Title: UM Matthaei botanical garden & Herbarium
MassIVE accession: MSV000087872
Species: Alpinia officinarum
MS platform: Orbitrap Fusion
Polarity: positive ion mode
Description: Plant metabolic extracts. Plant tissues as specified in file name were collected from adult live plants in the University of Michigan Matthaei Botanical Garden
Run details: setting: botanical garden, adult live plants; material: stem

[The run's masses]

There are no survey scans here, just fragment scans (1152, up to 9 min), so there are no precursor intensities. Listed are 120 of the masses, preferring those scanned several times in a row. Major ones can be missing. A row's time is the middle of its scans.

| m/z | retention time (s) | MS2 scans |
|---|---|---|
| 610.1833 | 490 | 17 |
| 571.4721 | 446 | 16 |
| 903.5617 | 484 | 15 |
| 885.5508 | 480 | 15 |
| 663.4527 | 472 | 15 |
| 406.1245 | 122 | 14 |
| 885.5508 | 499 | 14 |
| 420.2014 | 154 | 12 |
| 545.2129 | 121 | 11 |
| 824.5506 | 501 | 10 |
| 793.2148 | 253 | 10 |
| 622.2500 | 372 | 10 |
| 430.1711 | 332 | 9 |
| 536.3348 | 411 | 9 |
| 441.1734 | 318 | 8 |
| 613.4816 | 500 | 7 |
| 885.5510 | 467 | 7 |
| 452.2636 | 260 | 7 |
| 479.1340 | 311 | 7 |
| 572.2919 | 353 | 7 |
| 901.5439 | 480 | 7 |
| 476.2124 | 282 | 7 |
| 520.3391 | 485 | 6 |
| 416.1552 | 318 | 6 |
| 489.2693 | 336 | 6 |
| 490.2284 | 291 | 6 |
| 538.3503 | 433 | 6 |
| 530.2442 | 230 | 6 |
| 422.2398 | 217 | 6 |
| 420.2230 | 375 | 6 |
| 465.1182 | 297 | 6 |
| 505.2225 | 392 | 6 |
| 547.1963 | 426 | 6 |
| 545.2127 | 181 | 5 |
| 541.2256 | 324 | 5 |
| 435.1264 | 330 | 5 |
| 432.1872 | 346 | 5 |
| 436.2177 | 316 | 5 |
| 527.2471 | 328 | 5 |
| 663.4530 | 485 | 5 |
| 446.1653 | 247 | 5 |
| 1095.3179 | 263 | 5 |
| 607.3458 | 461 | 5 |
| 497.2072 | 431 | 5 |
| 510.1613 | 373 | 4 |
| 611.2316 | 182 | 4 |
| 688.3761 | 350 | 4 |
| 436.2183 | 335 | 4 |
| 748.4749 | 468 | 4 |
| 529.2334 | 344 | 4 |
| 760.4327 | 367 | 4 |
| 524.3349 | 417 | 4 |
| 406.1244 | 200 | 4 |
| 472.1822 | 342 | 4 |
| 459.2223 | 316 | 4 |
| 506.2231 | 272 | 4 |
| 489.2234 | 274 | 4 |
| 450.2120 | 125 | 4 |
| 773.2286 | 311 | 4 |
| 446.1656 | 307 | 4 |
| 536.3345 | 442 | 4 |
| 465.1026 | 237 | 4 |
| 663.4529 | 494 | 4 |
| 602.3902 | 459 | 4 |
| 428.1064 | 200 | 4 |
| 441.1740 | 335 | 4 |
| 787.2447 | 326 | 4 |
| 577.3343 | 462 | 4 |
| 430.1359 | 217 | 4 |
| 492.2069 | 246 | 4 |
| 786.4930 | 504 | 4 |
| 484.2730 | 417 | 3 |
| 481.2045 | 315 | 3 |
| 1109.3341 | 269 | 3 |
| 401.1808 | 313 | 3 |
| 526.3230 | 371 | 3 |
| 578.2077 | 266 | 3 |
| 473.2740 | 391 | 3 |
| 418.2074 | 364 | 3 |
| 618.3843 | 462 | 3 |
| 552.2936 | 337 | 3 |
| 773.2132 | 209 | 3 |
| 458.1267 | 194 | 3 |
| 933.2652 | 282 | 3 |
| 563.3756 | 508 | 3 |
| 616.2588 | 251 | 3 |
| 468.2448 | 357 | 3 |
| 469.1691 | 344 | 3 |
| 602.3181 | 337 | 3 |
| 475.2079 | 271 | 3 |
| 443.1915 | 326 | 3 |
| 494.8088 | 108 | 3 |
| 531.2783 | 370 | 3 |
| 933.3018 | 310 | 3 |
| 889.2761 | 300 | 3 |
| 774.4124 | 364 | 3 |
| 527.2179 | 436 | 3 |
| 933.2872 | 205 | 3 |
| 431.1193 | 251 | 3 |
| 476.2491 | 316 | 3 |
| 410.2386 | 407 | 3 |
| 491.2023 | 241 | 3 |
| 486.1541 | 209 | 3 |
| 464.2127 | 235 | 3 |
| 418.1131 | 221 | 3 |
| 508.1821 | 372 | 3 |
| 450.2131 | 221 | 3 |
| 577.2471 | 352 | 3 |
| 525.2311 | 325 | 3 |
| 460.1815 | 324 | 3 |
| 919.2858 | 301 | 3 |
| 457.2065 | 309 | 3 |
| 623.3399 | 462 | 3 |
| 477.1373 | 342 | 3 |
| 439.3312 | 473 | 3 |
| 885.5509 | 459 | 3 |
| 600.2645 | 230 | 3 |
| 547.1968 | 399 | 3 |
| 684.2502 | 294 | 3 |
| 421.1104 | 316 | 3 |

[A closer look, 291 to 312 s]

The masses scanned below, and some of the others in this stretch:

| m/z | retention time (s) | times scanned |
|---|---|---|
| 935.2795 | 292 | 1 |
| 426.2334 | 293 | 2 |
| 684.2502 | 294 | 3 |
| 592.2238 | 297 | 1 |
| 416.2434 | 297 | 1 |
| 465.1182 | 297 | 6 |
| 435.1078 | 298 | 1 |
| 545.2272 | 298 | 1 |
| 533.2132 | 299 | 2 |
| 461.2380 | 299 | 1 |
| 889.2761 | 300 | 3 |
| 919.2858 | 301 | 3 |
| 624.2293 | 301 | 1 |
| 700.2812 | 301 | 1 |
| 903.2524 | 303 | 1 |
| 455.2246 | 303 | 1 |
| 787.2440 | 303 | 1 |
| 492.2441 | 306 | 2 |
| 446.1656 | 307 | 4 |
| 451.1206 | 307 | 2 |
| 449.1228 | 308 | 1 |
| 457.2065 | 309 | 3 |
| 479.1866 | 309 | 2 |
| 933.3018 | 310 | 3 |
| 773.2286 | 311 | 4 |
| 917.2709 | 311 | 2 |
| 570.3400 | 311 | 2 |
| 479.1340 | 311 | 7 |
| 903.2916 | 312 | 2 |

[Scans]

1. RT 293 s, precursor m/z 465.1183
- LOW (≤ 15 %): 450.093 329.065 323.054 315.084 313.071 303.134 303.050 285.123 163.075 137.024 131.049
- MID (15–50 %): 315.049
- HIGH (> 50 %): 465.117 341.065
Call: C25H21O9+; most likely C25H20O9 as [M+H]+. No structure assigned. Estimated probability 0.94.
Peak formulas, by exact mass:
131.049 C9H7O+
137.024 C7H5O3+
163.075 C10H11O2+
303.050 C15H11O7+
315.049 C16H11O7+
341.065 C18H13O7+
465.117 precursor
Possible structures for C25H20O9 [M+H]+ (probability):
C=CC(c1ccc(O)c(OC)c1)c1c(O)cc(O)c2c(=O)c(O)c(-c3ccc(O)c(O)c3)oc12 (in silico) (0.18)
none of these (0.82)

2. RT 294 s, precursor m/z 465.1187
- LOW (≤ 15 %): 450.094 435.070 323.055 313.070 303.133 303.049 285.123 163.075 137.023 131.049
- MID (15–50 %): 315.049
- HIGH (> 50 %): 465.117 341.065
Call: C25H21O9+; most likely C25H20O9 as [M+H]+. No structure assigned. Estimated probability 0.95.
Peak formulas, by exact mass:
131.049 C9H7O+
137.023 C7H5O3+
163.075 C10H11O2+
315.049 C16H11O7+
341.065 C18H13O7+
465.117 precursor
Possible structures for C25H20O9 [M+H]+ (probability):
C=CC(c1ccc(O)c(OC)c1)c1c(O)cc(O)c2c(=O)c(O)c(-c3ccc(O)c(O)c3)oc12 (in silico) (0.18)
none of these (0.82)

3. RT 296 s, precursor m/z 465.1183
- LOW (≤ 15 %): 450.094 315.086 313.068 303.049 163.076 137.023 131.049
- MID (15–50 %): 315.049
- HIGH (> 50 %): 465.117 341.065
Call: C25H21O9+; most likely C25H20O9 as [M+H]+. No structure assigned. Estimated probability 0.94.
Peak formulas, by exact mass:
131.049 C9H7O+
163.076 C10H11O2+
303.049 C15H11O7+
315.049 C16H11O7+
341.065 C18H13O7+
465.117 precursor
Possible structures for C25H20O9 [M+H]+ (probability):
C=CC(c1ccc(O)c(OC)c1)c1c(O)cc(O)c2c(=O)c(O)c(-c3ccc(O)c(O)c3)oc12 (in silico) (0.18)
none of these (0.82)

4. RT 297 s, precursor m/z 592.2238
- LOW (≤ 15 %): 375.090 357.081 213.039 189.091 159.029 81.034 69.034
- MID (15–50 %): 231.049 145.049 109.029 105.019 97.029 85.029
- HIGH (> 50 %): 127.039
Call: C25H38NO15+; most likely C25H34O15 as [M+NH4]+. No structure assigned. Estimated probability 0.94.
Peak formulas, by exact mass:
69.034 C4H5O+
81.034 C5H5O+
85.029 C4H5O2+
97.029 C5H5O2+
105.019 C3H5O4+
109.029 C6H5O2+
127.039 C6H7O3+
145.049 C6H9O4+
159.029 C6H7O5+
189.091 C12H13O2+
213.039 C9H9O6+
231.049 C9H11O7+
357.081 C15H17O10+

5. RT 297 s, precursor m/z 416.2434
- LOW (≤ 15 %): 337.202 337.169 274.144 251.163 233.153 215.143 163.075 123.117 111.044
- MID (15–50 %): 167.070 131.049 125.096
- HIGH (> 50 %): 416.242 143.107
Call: Tentative composition C24H34NO5+. Estimated probability 0.84.
Peak formulas, by exact mass:
111.044 C6H7O2+
123.117 C9H15+
125.096 C8H13O+
131.049 C9H7O+
143.107 C8H15O2+
163.075 C10H11O2+
167.070 C9H11O3+
215.143 C15H19O+
251.163 C15H23O3+
274.144 C16H20NO3+
337.202 C19H29O5+
416.242 precursor

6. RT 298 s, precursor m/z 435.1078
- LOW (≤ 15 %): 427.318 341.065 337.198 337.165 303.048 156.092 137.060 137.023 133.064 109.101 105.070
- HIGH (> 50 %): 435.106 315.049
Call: No formula scored well. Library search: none.

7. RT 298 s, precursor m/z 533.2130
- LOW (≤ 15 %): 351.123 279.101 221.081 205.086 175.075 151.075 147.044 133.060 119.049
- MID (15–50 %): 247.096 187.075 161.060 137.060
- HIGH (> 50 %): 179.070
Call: Formula candidates: C26H33N2O10+, score 0.14; C27H37N2O5S2+, score 0.13; C29H34NaO8+, score 0.12. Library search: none.

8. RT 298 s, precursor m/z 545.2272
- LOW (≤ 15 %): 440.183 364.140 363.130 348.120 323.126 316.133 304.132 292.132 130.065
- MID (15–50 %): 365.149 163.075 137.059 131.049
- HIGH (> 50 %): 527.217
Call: Mass differences fit H2O to 527.217. Small ions: 130.065 C9H8N+. Formula candidates: C29H34N2NaO7+, score 0.08. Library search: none.

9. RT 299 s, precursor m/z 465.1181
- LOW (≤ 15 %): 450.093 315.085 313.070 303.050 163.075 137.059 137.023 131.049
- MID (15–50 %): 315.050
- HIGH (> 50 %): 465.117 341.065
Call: C25H21O9+; most likely C25H20O9 as [M+H]+. No structure assigned. Estimated probability 0.95.
Peak formulas, by exact mass:
131.049 C9H7O+
137.023 C7H5O3+
163.075 C10H11O2+
303.050 C15H11O7+
313.070 C17H13O6+
315.050 C16H11O7+
341.065 C18H13O7+
465.117 precursor
Possible structures for C25H20O9 [M+H]+ (probability):
C=CC(c1ccc(O)c(OC)c1)c1c(O)cc(O)c2c(=O)c(O)c(-c3ccc(O)c(O)c3)oc12 (in silico) (0.18)
none of these (0.82)

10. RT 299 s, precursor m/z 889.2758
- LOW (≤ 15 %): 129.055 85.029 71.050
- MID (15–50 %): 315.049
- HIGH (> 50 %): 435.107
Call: Small ions: 129.055 C6H9O3+, 85.029 C4H5O2+, 71.050 C4H7O+. No formula scored well. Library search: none.

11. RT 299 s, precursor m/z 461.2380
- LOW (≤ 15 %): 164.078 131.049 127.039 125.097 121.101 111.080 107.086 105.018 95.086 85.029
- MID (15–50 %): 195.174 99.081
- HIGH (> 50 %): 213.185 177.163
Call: Ion formula C22H37O10+; adduct and structure open. Estimated probability 1.00.
Peak formulas, by exact mass:
85.029 C4H5O2+
95.086 C7H11+
99.081 C6H11O+
105.018 C3H5O4+
107.086 C8H11+
111.080 C7H11O+
121.101 C9H13+
127.039 C6H7O3+
131.049 C9H7O+
177.163 C13H21+
195.174 C13H23O+
213.185 C13H25O2+

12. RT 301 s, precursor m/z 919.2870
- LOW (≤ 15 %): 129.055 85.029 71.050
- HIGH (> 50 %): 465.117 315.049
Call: Small ions: 129.055 C6H9O3+, 85.029 C4H5O2+, 71.050 C4H7O+. No formula scored well. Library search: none.

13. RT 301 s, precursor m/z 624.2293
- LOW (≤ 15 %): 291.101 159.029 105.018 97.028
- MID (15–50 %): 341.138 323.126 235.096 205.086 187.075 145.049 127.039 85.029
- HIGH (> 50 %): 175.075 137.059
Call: C29H38NO14+; most likely C29H34O14 as [M+NH4]+. No structure assigned. Estimated probability 1.00. Class: Lignan glycosides.
Peak formulas, by exact mass:
85.029 C4H5O2+
97.028 C5H5O2+
105.018 C3H5O4+
127.039 C6H7O3+
137.059 C8H9O2+
145.049 C6H9O4+
159.029 C6H7O5+
175.075 C11H11O2+
187.075 C12H11O2+
205.086 C12H13O3+
235.096 C13H15O4+
291.101 C19H15O3+
341.138 C20H21O5+
Possible structures for C29H34O14 [M+NH4]+ (probability):
COc1cc(C2OCC3C(c4ccc(OC5OC(COC(=O)CC(=O)O)C(O)C(O)C5O)c(OC)c4)OCC23)ccc1O (in silico) (0.15)
none of these (0.85)

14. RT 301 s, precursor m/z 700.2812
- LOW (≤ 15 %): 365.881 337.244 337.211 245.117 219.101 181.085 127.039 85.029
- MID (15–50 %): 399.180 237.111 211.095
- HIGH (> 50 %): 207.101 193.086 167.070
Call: C32H46NO16+; most likely C32H42O16 as [M+NH4]+. No structure assigned. Estimated probability 0.86.
Peak formulas, by exact mass:
85.029 C4H5O2+
127.039 C6H7O3+
167.070 C9H11O3+
181.085 C10H13O3+
193.086 C11H13O3+
207.101 C12H15O3+
219.101 C13H15O3+
237.111 C13H17O4+
245.117 C15H17O3+
399.180 C23H27O6+

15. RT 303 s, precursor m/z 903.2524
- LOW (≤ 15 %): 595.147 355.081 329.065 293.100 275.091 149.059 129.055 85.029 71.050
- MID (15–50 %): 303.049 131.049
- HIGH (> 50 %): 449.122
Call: C42H47O22+; most likely C42H46O22 as [M+H]+. No structure assigned. Estimated probability 0.82. Class: Flavonoids.
Peak formulas, by exact mass:
71.050 C4H7O+
85.029 C4H5O2+
129.055 C6H9O3+
131.049 C9H7O+
149.059 C9H9O2+
275.091 C15H15O5+
303.049 C15H11O7+
329.065 C17H13O7+
449.122 C25H21O8+
Possible structures for C42H46O22 [M+H]+ (probability):
CC1OC(Oc2c(-c3ccc(O)c(OC4OC(CO)C(O)C(O)C4O)c3)oc3cc(O)cc(O)c3c2=O)C(OC2OC(COC(=O)C=Cc3ccccc3)C(O)C(O)C2O)C(O)C1O (0.18)
Sarmenoside II, CC1OC(Oc2cc(O)c3c(=O)c(OC4OC(C)C(O)C(O)C4OC4OC(COC(=O)C=Cc5ccc(O)cc5)C(O)C(O)C4O)c(-c4ccc(O)c(O)c4)oc3c2)C(O)C(O)C1O (0.07)
none of these (0.75)

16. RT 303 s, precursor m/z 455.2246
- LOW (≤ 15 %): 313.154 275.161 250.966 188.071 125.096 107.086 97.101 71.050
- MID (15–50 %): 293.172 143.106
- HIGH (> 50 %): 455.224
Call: Tentative composition C21H36NaO9+. Estimated probability 0.81.
Peak formulas, by exact mass:
107.086 C8H11+
125.096 C8H13O+
143.106 C8H15O2+
293.172 C15H26NaO4+
455.224 precursor

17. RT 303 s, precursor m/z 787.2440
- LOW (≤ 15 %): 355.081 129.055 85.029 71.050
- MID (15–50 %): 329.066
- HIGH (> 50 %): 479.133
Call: C38H43O18+; most likely C38H42O18 as [M+H]+. No structure assigned. Estimated probability 0.80.
Peak formulas, by exact mass:
85.029 C4H5O2+
329.066 C17H13O7+
355.081 C19H15O7+
479.133 C26H23O9+

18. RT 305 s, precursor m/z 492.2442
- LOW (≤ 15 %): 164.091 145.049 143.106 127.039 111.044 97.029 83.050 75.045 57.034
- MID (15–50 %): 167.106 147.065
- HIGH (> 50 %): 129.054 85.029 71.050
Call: C22H38NO11+; most likely C22H34O11 as [M+NH4]+. No structure assigned. Estimated probability 0.99. Class: Organooxygen compounds.
Peak formulas, by exact mass:
57.034 C3H5O+
71.050 C4H7O+
75.045 C3H7O2+
85.029 C4H5O2+
111.044 C6H7O2+
127.039 C6H7O3+
129.054 C6H9O3+
143.106 C8H15O2+
147.065 C6H11O4+
164.091 C6H14NO4+
167.106 C10H15O2+

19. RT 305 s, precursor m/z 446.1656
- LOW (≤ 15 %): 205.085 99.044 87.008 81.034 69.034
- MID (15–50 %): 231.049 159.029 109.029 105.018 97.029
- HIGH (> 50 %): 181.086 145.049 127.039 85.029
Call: Level 3: related to the [M+NH4]+ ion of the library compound, Cc1cc(OC2OC(COC(=O)CC(=O)O)C(O)C(O)C2O)c(C(C)C)cc1O, with +O -H2 (+13.9793 Da). 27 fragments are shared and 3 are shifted. So [M+NH4]+ of C19H24O11. Reads as CH2 oxidized to a carbonyl. The scaffold is a hypothesis.
Peak formulas, by exact mass:
69.034 C4H5O+
81.034 C5H5O+
85.029 C4H5O2+
87.008 C3H3O3+
97.029 C5H5O2+
99.044 C5H7O2+
105.018 C3H5O4+
109.029 C6H5O2+
127.039 C6H7O3+
145.049 C6H9O4+
159.029 C6H7O5+
205.085 C12H13O3+
231.049 C9H11O7+

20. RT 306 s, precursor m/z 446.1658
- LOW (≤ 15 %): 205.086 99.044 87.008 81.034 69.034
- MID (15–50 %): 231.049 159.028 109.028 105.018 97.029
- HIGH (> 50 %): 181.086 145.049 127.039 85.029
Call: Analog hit: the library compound | Cc1cc(OC2OC(COC(=O)CC(=O)O)C(O)C(O)C2O)c(C(C)C)cc1O | [M+NH4]+ | delta +13.9793 | +O -H2. 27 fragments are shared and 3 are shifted. Formula C19H24O11, [M+NH4]+. Probably CH2 oxidized to a carbonyl; the site is not known. The formula is firmer than the structure.
Peak formulas, by exact mass:
69.034 C4H5O+
81.034 C5H5O+
85.029 C4H5O2+
87.008 C3H3O3+
97.029 C5H5O2+
99.044 C5H7O2+
105.018 C3H5O4+
109.028 C6H5O2+
127.039 C6H7O3+
145.049 C6H9O4+
159.028 C6H7O5+
205.086 C12H13O3+
231.049 C9H11O7+

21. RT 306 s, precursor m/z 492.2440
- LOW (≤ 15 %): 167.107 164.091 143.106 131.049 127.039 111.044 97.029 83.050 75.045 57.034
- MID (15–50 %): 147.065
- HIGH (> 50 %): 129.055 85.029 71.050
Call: C22H38NO11+; most likely C22H34O11 as [M+NH4]+. No structure assigned. Estimated probability 0.98.
Peak formulas, by exact mass:
71.050 C4H7O+
83.050 C5H7O+
85.029 C4H5O2+
127.039 C6H7O3+
129.055 C6H9O3+
131.049 C9H7O+
143.106 C8H15O2+
147.065 C6H11O4+
164.091 C6H14NO4+
167.107 C10H15O2+

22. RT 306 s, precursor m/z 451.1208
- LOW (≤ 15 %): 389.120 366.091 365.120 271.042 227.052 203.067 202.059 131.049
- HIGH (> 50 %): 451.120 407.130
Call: Appears at about the same time as scan 19, and together they fit one molecule, C19H24O11, as [M+NH4]+ there and [M+Na]+ here. That would make the ion C19H24NaO11+.
Peak formulas, by exact mass:
203.067 C10H12NaO3+
227.052 C8H12NaO6+
271.042 C9H12NaO8+
365.120 C16H22NaO8+
366.091 C15H19NaO9+•
407.130 C18H24NaO9+
451.120 precursor

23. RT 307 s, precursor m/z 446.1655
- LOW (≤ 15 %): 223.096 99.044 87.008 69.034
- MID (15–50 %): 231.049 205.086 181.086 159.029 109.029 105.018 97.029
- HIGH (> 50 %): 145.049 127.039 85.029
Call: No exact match. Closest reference: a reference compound, Cc1cc(OC2OC(COC(=O)CC(=O)O)C(O)C(O)C2O)c(C(C)C)cc1O ([M+NH4]+ 432.1864), shifted by +13.9793 (+O -H2). 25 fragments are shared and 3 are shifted. Likely C19H24O11, observed as [M+NH4]+. Likely change: CH2 oxidized to a carbonyl. The scaffold is a hypothesis.
Peak formulas, by exact mass:
69.034 C4H5O+
85.029 C4H5O2+
87.008 C3H3O3+
97.029 C5H5O2+
99.044 C5H7O2+
105.018 C3H5O4+
109.029 C6H5O2+
127.039 C6H7O3+
145.049 C6H9O4+
159.029 C6H7O5+
205.086 C12H13O3+
231.049 C9H11O7+

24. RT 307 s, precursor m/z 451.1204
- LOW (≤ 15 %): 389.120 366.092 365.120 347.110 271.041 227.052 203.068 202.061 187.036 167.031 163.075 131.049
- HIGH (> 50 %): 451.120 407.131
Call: Comes out with scan 19, and together they fit one molecule, C19H24O11, as [M+NH4]+ there and [M+Na]+ here. So this ion is probably C19H24NaO11+.
Peak formulas, by exact mass:
203.068 C10H12NaO3+
227.052 C8H12NaO6+
271.041 C9H12NaO8+
365.120 C16H22NaO8+
407.131 C18H24NaO9+
451.120 precursor

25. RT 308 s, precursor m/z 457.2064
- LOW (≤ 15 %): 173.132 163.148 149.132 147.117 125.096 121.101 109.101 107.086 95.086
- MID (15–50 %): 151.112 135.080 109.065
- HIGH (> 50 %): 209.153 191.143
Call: C22H33O10+; most likely C22H32O10 as [M+H]+. No structure assigned. Estimated probability 0.91.
Peak formulas, by exact mass:
95.086 C7H11+
107.086 C8H11+
109.065 C7H9O+
109.101 C8H13+
121.101 C9H13+
125.096 C8H13O+
135.080 C9H11O+
147.117 C11H15+
149.132 C11H17+
151.112 C10H15O+
163.148 C12H19+
173.132 C13H17+
191.143 C13H19O+
209.153 C13H21O2+
Possible structures for C22H32O10 [M+H]+ (probability):
CC1=CC(=O)CC(C)(C)C1C=CC(C)OC1OC(COC(=O)CC(=O)O)C(O)C(O)C1O (in silico) (0.14)
none of these (0.86)

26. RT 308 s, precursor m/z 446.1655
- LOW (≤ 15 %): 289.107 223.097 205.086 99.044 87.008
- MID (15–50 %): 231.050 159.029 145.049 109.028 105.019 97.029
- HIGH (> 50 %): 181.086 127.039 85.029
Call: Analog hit: a known compound | Cc1cc(OC2OC(COC(=O)CC(=O)O)C(O)C(O)C2O)c(C(C)C)cc1O | [M+NH4]+ | delta +13.9793 | +O -H2. 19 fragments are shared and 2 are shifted. Likely C19H24O11, observed as [M+NH4]+. Probably CH2 oxidized to a carbonyl; the site is not known. The scaffold is a hypothesis.
Peak formulas, by exact mass:
85.029 C4H5O2+
87.008 C3H3O3+
97.029 C5H5O2+
99.044 C5H7O2+
105.019 C3H5O4+
109.028 C6H5O2+
127.039 C6H7O3+
145.049 C6H9O4+
159.029 C6H7O5+
205.086 C12H13O3+
231.050 C9H11O7+

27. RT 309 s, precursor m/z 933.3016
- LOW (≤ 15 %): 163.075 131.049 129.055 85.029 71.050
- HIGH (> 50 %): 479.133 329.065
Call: Tentative composition C44H53O22+. Estimated probability 0.76.
Peak formulas, by exact mass:
71.050 C4H7O+
85.029 C4H5O2+
129.055 C6H9O3+
329.065 C17H13O7+
479.133 C26H23O9+

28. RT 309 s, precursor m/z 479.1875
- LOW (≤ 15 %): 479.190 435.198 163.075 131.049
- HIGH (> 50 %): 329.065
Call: Comes out with scan 25, and together they fit one molecule, C22H32O10, as [M+H]+ there and [M+Na]+ here. So this ion is probably C22H32NaO10+.

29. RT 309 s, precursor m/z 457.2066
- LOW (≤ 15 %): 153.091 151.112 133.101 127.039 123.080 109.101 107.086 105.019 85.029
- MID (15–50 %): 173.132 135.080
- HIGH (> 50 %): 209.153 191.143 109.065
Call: C22H33O10+; most likely C22H32O10 as [M+H]+. No structure assigned. Estimated probability 0.90.
Peak formulas, by exact mass:
85.029 C4H5O2+
105.019 C3H5O4+
107.086 C8H11+
109.065 C7H9O+
109.101 C8H13+
123.080 C8H11O+
127.039 C6H7O3+
133.101 C10H13+
135.080 C9H11O+
151.112 C10H15O+
153.091 C9H13O2+
173.132 C13H17+
191.143 C13H19O+
209.153 C13H21O2+
Possible structures for C22H32O10 [M+H]+ (probability):
CC1=CC(=O)CC(C)(C)C1C=CC(C)OC1OC(COC(=O)CC(=O)O)C(O)C(O)C1O (in silico) (0.08)
CC(=O)C=CC1=C(C)CC(OC2OC(COC(=O)CC(=O)O)C(O)C(O)C2O)CC1(C)C (in silico) (0.04)
none of these (0.88)

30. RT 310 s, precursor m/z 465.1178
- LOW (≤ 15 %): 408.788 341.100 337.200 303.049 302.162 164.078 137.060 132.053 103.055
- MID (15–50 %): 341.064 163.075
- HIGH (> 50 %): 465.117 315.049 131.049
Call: C25H21O9+; most likely C25H20O9 as [M+H]+. No structure assigned. Estimated probability 0.91.
Peak formulas, by exact mass:
103.055 C8H7+
131.049 C9H7O+
163.075 C10H11O2+
315.049 C16H11O7+
341.064 C18H13O7+
465.117 precursor
Possible structures for C25H20O9 [M+H]+ (probability):
C=CC(c1ccc(O)c(OC)c1)c1c(O)cc(O)c2c(=O)c(O)c(-c3ccc(O)c(O)c3)oc12 (in silico) (0.18)
none of these (0.82)

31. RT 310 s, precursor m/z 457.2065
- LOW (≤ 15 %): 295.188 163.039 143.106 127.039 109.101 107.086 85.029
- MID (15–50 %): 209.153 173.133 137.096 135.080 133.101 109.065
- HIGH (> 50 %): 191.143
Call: C22H33O10+; most likely C22H32O10 as [M+H]+. No structure assigned. Estimated probability 0.93.
Peak formulas, by exact mass:
85.029 C4H5O2+
107.086 C8H11+
109.065 C7H9O+
109.101 C8H13+
127.039 C6H7O3+
133.101 C10H13+
135.080 C9H11O+
137.096 C9H13O+
143.106 C8H15O2+
163.039 C9H7O3+
173.133 C13H17+
191.143 C13H19O+
209.153 C13H21O2+
Possible structures for C22H32O10 [M+H]+ (probability):
CC1=CC(=O)CC(C)(C)C1C=CC(C)OC1OC(COC(=O)CC(=O)O)C(O)C(O)C1O (in silico) (0.19)
none of these (0.81)

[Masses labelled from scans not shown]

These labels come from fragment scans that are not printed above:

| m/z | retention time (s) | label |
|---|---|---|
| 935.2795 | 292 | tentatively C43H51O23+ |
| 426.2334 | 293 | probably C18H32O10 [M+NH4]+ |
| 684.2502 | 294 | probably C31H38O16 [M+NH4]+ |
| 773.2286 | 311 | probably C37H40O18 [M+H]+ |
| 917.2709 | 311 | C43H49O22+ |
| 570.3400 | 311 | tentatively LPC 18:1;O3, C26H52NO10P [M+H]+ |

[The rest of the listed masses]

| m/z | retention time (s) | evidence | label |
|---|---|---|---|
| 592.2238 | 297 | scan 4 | probably C25H34O15 [M+NH4]+ |
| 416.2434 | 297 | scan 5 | tentatively C24H34NO5+ |
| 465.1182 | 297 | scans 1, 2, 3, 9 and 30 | probably C25H20O9 [M+H]+ |
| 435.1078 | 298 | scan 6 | unknown |
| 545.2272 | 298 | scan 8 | unknown |
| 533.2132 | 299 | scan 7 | unknown |
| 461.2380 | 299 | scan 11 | C22H37O10+ |
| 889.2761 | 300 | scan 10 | unknown |
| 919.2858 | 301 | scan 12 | unknown |
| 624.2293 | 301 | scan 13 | probably C29H34O14 [M+NH4]+ |
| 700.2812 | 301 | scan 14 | probably C32H42O16 [M+NH4]+ |
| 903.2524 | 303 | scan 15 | probably C42H46O22 [M+H]+ |
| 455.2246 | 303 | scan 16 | tentatively C21H36NaO9+ |
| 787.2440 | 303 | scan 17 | probably C38H42O18 [M+H]+ |
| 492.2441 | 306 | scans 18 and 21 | probably C22H34O11 [M+NH4]+ |
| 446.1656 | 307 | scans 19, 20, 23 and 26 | probably C19H24O11 [M+NH4]+ |
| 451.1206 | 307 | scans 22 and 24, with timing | probably [M+Na]+ of the molecule that gives 446.1656 (C19H24O11) |
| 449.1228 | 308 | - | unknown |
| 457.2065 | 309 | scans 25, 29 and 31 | probably C22H32O10 [M+H]+ |
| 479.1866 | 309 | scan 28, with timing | probably [M+Na]+ of the molecule that gives 457.2065 (C22H32O10) |
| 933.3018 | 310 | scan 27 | tentatively C44H53O22+ |
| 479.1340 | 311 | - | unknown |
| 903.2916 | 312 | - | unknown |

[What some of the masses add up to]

- At 307 s, 2 masses probably come from one molecule, C19H24O11: 446.1656 [M+NH4]+ and 451.1206 [M+Na]+.
- At 309 s, 2 masses probably come from one molecule, C22H32O10: 457.2065 [M+H]+ and 479.1866 [M+Na]+.